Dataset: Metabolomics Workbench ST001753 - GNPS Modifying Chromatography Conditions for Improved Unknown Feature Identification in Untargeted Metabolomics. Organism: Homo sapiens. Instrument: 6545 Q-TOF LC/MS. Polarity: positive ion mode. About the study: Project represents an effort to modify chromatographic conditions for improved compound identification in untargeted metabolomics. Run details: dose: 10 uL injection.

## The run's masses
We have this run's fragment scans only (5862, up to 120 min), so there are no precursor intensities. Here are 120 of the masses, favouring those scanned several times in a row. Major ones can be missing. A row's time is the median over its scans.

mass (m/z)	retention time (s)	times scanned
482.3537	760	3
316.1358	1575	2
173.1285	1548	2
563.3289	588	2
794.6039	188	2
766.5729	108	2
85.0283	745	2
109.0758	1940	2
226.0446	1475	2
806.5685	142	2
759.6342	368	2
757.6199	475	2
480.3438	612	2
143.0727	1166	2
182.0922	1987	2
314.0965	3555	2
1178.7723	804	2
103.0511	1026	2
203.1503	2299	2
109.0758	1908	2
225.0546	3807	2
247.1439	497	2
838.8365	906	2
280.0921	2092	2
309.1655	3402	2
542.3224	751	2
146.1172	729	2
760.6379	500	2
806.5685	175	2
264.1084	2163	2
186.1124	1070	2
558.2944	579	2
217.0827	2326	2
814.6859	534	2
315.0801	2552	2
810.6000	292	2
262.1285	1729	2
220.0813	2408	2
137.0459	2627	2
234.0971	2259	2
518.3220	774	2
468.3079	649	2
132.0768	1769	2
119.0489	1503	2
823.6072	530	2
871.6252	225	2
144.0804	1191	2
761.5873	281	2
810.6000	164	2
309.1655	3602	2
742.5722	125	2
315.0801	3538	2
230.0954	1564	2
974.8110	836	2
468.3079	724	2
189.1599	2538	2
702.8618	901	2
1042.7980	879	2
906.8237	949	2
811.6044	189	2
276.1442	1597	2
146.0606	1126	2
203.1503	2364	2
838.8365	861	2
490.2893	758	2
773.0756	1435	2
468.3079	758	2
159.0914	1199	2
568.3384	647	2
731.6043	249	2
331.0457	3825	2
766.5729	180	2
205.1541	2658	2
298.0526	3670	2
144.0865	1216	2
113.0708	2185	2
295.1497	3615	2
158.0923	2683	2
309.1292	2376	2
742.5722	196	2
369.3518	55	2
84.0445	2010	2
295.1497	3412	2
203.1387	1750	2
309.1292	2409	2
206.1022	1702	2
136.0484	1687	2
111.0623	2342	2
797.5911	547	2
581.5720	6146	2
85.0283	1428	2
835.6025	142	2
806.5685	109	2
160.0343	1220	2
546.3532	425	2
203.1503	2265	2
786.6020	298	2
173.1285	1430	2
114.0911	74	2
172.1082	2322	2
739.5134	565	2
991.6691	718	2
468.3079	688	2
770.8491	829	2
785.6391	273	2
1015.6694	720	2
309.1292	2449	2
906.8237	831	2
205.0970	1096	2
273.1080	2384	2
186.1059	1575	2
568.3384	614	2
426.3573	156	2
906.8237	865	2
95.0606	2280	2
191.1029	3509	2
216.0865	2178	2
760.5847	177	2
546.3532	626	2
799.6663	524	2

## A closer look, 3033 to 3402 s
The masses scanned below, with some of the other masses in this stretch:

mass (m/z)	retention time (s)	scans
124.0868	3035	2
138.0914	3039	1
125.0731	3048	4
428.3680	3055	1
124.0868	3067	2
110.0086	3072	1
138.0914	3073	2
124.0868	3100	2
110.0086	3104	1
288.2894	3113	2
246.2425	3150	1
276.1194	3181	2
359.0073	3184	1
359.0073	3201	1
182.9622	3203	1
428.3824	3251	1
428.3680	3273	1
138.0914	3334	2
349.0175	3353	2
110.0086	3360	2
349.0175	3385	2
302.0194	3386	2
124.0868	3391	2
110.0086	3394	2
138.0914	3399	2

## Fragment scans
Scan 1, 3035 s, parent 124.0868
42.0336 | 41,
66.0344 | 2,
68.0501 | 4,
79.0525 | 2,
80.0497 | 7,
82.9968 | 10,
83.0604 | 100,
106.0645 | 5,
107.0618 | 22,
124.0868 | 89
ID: Composition C6H10N3+; not identified further.
Peak assignments: 124.0868: C6H10N3+ (precursor); 83.0604: C4H7N2+ (C2H3N lost); 80.0497: C5H6N+ (CH4N2 lost); 68.0501: C4H6N+ (C2H4N2 lost); 42.0336: C2H4N+ (C4H6N2 lost)

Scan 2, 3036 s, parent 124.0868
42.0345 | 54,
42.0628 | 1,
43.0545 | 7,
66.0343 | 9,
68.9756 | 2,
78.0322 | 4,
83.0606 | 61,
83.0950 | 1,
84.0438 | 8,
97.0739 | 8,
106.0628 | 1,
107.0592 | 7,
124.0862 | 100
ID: Composition C6H10N3+; not identified further.
Peak assignments: 124.0862: C6H10N3+ (precursor); 107.0592: C6H7N2+ (NH3 lost); 83.0606: C4H7N2+ (C2H3N lost); 66.0343: C4H4N+ (C2H6N2 lost); 43.0545: C3H7+ (C3H3N3 lost); 42.0345: C2H4N+ (C4H6N2 lost)

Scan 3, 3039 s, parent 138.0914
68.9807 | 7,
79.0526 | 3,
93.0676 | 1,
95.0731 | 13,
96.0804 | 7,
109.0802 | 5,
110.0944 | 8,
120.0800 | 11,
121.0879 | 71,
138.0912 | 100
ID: Composition C8H12NO+; not identified further.
Ranked candidates: 2,4,6-Trimethylpyridine 1-oxide, Cc1cc(C)[n+]([O-])c(C)c1 as [M+H]+ (0.08); 1-hydroxy-2,4,5-trimethylpyridin-1-ium, Cc1cc(C)[n+](O)cc1C as [M]+ (0.04); 1-hydroxy-2,3,6-trimethylpyridin-1-ium, Cc1ccc(C)[n+](O)c1C as [M]+ (0.04); other (0.84)
Peak assignments: 138.0912: C8H12NO+ (precursor); 121.0879: C8H11N+•; 120.0800: C8H10N+ (H2O lost); 96.0804: C6H10N+ (C2H2O lost)

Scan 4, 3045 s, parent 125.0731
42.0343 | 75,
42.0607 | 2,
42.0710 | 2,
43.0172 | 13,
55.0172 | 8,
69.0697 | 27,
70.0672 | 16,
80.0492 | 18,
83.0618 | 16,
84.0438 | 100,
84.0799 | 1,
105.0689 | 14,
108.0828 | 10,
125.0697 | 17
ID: Composition C6H9N2O+; not identified further.
Peak assignments: 125.0697: C6H9N2O+ (precursor); 84.0438: C4H6NO+ (C2H3N lost); 80.0492: C5H6N+ (CH3NO lost); 69.0697: C5H9+ (CN2O lost); 55.0172: C3H3O+ (C3H6N2 lost); 43.0172: C2H3O+ (C4H6N2 lost); 42.0343: C2H4N+ (C4H5NO lost)

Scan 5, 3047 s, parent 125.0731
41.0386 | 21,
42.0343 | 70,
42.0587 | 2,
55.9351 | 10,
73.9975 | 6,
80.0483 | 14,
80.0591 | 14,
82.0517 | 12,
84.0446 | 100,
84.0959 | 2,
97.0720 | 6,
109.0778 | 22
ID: Composition C6H9N2O+; not identified further.
Peak assignments: 84.0446: C4H6NO+ (C2H3N lost); 42.0343: C2H4N+ (C4H5NO lost); 41.0386: C3H5+ (C3H4N2O lost)

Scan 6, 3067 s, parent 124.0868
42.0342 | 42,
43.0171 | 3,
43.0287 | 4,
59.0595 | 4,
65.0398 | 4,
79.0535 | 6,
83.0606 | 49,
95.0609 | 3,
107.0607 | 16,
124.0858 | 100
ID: Composition C6H10N3+; not identified further.
Peak assignments: 124.0858: C6H10N3+ (precursor); 107.0607: C6H7N2+ (NH3 lost); 95.0609: C5H7N2+ (CH3N lost); 83.0606: C4H7N2+ (C2H3N lost); 59.0595: C2H7N2+ (C4H3N lost); 42.0342: C2H4N+ (C4H6N2 lost)

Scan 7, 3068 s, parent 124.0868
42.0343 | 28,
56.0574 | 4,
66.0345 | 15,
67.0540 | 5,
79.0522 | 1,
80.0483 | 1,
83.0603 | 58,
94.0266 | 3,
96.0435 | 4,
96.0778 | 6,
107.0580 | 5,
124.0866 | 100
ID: Composition C6H10N3+; not identified further.
Peak assignments: 124.0866: C6H10N3+ (precursor); 83.0603: C4H7N2+ (C2H3N lost); 67.0540: C5H7+ (CH3N3 lost); 66.0345: C4H4N+ (C2H6N2 lost); 42.0343: C2H4N+ (C4H6N2 lost)

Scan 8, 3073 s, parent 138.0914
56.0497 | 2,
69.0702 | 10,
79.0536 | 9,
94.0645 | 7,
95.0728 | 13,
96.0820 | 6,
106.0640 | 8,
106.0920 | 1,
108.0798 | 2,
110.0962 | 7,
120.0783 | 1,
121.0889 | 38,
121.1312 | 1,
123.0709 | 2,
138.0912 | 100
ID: C8H12NO+; most likely C8H11NO as [M+H]+. No structure assigned.
Ranked candidates: 2,4,6-Trimethylpyridine 1-oxide, Cc1cc(C)[n+]([O-])c(C)c1 as [M+H]+ (0.25); 1-hydroxy-2,4,5-trimethylpyridin-1-ium, Cc1cc(C)[n+](O)cc1C as [M]+ (0.13); 1-hydroxy-2,3,6-trimethylpyridin-1-ium, Cc1ccc(C)[n+](O)c1C as [M]+ (0.09); 1-hydroxy-2,3,4-trimethylpyridin-1-ium, Cc1cc[n+](O)c(C)c1C as [M]+ (0.07); 2,3,5-trimethyl-1-oxidopyridin-1-ium, Cc1cc(C)c(C)[n+]([O-])c1 as [M+H]+ (0.04); other (0.42)
Peak assignments: 138.0912: C8H12NO+ (precursor); 121.0889: C8H11N+•; 110.0962: C7H12N+ (CO lost); 108.0798: C7H10N+ (CH2O lost); 94.0645: C6H8N+ (C2H4O lost); 79.0536: C6H7+ (C2H5NO lost); 69.0702: C5H9+ (C3H3NO lost); 56.0497: C3H6N+ (C5H6O lost)

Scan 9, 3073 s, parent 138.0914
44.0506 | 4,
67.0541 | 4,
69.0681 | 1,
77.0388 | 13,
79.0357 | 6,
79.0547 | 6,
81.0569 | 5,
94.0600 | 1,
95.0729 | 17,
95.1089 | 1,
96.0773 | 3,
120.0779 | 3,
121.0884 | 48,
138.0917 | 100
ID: C8H12NO+; most likely C8H11NO as [M+H]+. No structure assigned.
Ranked candidates: 2,4,6-Trimethylpyridine 1-oxide, Cc1cc(C)[n+]([O-])c(C)c1 as [M+H]+ (0.25); 1-hydroxy-2,4,5-trimethylpyridin-1-ium, Cc1cc(C)[n+](O)cc1C as [M]+ (0.13); 1-hydroxy-2,3,6-trimethylpyridin-1-ium, Cc1ccc(C)[n+](O)c1C as [M]+ (0.09); 1-hydroxy-2,3,4-trimethylpyridin-1-ium, Cc1cc[n+](O)c(C)c1C as [M]+ (0.07); 2,3,5-trimethyl-1-oxidopyridin-1-ium, Cc1cc(C)c(C)[n+]([O-])c1 as [M+H]+ (0.04); other (0.42)
Peak assignments: 138.0917: C8H12NO+ (precursor); 121.0884: C8H11N+•; 79.0547: C6H7+ (C2H5NO lost); 77.0388: C6H5+ (C2H7NO lost); 67.0541: C5H7+ (C3H5NO lost)

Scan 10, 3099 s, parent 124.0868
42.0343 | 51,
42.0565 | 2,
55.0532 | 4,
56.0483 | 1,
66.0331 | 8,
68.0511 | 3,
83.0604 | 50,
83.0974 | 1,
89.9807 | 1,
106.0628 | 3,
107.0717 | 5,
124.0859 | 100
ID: Composition C6H10N3+; not identified further.
Peak assignments: 124.0859: C6H10N3+ (precursor); 83.0604: C4H7N2+ (C2H3N lost); 66.0331: C4H4N+ (C2H6N2 lost); 55.0532: C4H7+ (C2H3N3 lost); 42.0343: C2H4N+ (C4H6N2 lost)

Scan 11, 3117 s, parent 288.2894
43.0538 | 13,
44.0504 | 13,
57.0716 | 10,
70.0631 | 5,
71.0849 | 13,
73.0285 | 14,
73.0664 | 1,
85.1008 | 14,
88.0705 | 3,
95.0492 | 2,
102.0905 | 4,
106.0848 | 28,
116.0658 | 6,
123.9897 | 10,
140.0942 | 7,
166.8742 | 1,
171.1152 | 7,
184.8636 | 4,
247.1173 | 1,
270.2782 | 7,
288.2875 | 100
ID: Precursor loses H2O to 270.2782. By mass alone: 85.1008 C6H13+, 73.0285 C3H5O2+, 71.0849 C5H11+, 43.0538 C3H7+.

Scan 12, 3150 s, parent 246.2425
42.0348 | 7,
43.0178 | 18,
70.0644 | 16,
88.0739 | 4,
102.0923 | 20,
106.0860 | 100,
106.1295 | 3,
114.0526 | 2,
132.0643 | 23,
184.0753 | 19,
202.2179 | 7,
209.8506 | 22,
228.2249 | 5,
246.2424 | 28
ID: Composition C14H32NO2+; not identified further.
Peak assignments: 246.2424: C14H32NO2+ (precursor); 106.0860: C4H12NO2+; 70.0644: C4H8N+; 43.0178: C2H3O+

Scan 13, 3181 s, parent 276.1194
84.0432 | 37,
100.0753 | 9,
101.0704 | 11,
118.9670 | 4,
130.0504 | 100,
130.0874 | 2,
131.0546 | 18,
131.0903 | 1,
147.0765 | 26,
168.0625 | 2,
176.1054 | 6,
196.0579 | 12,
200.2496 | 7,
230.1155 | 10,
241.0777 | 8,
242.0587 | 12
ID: Precursor loses C5H7NO3 to 147.0765. By mass alone: 147.0765 C5H11N2O3+, 130.0504 C5H8NO3+, 101.0704 C4H9N2O+.

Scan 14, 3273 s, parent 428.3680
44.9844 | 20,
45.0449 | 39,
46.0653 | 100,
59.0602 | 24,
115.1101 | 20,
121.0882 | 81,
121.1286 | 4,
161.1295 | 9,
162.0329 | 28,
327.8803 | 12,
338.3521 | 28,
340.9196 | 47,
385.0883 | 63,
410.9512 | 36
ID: By mass alone: 59.0602 C2H7N2+, 46.0653 C2H8N+.

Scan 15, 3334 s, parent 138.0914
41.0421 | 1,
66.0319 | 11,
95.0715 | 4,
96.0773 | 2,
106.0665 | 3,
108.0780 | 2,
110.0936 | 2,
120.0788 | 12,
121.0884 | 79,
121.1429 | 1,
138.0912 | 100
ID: Composition C8H12NO+; not identified further. This scan alone may not settle the call.
Ranked candidates: 2,4,6-Trimethylpyridine 1-oxide, Cc1cc(C)[n+]([O-])c(C)c1 as [M+H]+ (0.23); 1-hydroxy-2,4,5-trimethylpyridin-1-ium, Cc1cc(C)[n+](O)cc1C as [M]+ (0.12); 1-hydroxy-2,3,6-trimethylpyridin-1-ium, Cc1ccc(C)[n+](O)c1C as [M]+ (0.09); 1-hydroxy-2,3,4-trimethylpyridin-1-ium, Cc1cc[n+](O)c(C)c1C as [M]+ (0.06); 2,3,5-trimethyl-1-oxidopyridin-1-ium, Cc1cc(C)c(C)[n+]([O-])c1 as [M+H]+ (0.04); other (0.46)
Peak assignments: 138.0912: C8H12NO+ (precursor); 121.0884: C8H11N+•

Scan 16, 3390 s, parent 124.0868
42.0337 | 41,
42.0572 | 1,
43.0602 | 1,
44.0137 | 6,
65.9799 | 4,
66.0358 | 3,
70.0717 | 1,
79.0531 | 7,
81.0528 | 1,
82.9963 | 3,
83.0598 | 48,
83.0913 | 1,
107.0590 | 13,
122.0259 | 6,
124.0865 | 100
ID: Composition C6H10N3+; not identified further. This scan alone may not settle the call.
Peak assignments: 124.0865: C6H10N3+ (precursor); 83.0598: C4H7N2+ (C2H3N lost); 42.0337: C2H4N+ (C4H6N2 lost)

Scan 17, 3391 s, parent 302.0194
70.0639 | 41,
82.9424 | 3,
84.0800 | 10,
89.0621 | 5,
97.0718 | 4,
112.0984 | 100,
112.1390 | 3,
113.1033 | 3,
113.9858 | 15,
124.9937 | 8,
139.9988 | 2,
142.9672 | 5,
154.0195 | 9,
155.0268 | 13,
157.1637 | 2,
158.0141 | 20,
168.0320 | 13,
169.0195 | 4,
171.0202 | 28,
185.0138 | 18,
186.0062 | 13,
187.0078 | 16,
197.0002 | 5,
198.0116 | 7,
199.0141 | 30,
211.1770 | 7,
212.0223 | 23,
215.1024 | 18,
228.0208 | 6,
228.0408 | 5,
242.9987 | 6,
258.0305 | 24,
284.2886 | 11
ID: Precursor loses CO2 to 258.0305. By mass alone: 84.0800 C5H10N+.

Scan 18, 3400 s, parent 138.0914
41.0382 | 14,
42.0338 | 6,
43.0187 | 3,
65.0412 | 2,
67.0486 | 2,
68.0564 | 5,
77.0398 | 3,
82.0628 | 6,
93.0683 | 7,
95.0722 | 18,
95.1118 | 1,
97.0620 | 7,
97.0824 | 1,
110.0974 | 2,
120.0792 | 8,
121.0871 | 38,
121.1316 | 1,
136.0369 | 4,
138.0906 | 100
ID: Best ion formula, uncertain: C8H12NO+. The call may need more than this one scan.

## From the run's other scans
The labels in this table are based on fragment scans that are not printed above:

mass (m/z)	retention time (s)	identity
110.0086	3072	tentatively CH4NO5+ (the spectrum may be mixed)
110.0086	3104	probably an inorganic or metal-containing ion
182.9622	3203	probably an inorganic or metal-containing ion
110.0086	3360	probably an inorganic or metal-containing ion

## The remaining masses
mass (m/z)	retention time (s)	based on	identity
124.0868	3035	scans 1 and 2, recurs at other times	C6H10N3+ (perhaps background, or a peak's tail)
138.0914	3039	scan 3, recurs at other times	C8H12NO+ (perhaps background, or a peak's tail)
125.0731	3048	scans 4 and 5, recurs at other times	C6H9N2O+ (perhaps background, or a peak's tail)
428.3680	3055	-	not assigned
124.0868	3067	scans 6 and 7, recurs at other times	C6H10N3+ (perhaps background, or a peak's tail)
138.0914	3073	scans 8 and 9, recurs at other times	probably C8H11NO [M+H]+ (perhaps background, or a peak's tail)
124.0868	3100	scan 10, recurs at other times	C6H10N3+ (perhaps background, or a peak's tail)
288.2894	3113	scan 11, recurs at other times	not assigned (perhaps background, or a peak's tail)
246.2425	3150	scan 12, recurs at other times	C14H32NO2+ (perhaps background, or a peak's tail)
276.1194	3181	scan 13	not assigned
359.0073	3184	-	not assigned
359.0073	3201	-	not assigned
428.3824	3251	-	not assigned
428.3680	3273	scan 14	not assigned
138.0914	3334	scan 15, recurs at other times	probably C8H12NO+ (perhaps background, or a peak's tail)
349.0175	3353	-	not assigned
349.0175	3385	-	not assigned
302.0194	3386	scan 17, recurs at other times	not assigned (perhaps background, or a peak's tail)
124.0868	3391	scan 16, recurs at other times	probably C6H10N3+ (perhaps background, or a peak's tail)
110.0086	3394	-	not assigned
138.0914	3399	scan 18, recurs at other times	tentatively C8H12NO+ (perhaps background, or a peak's tail)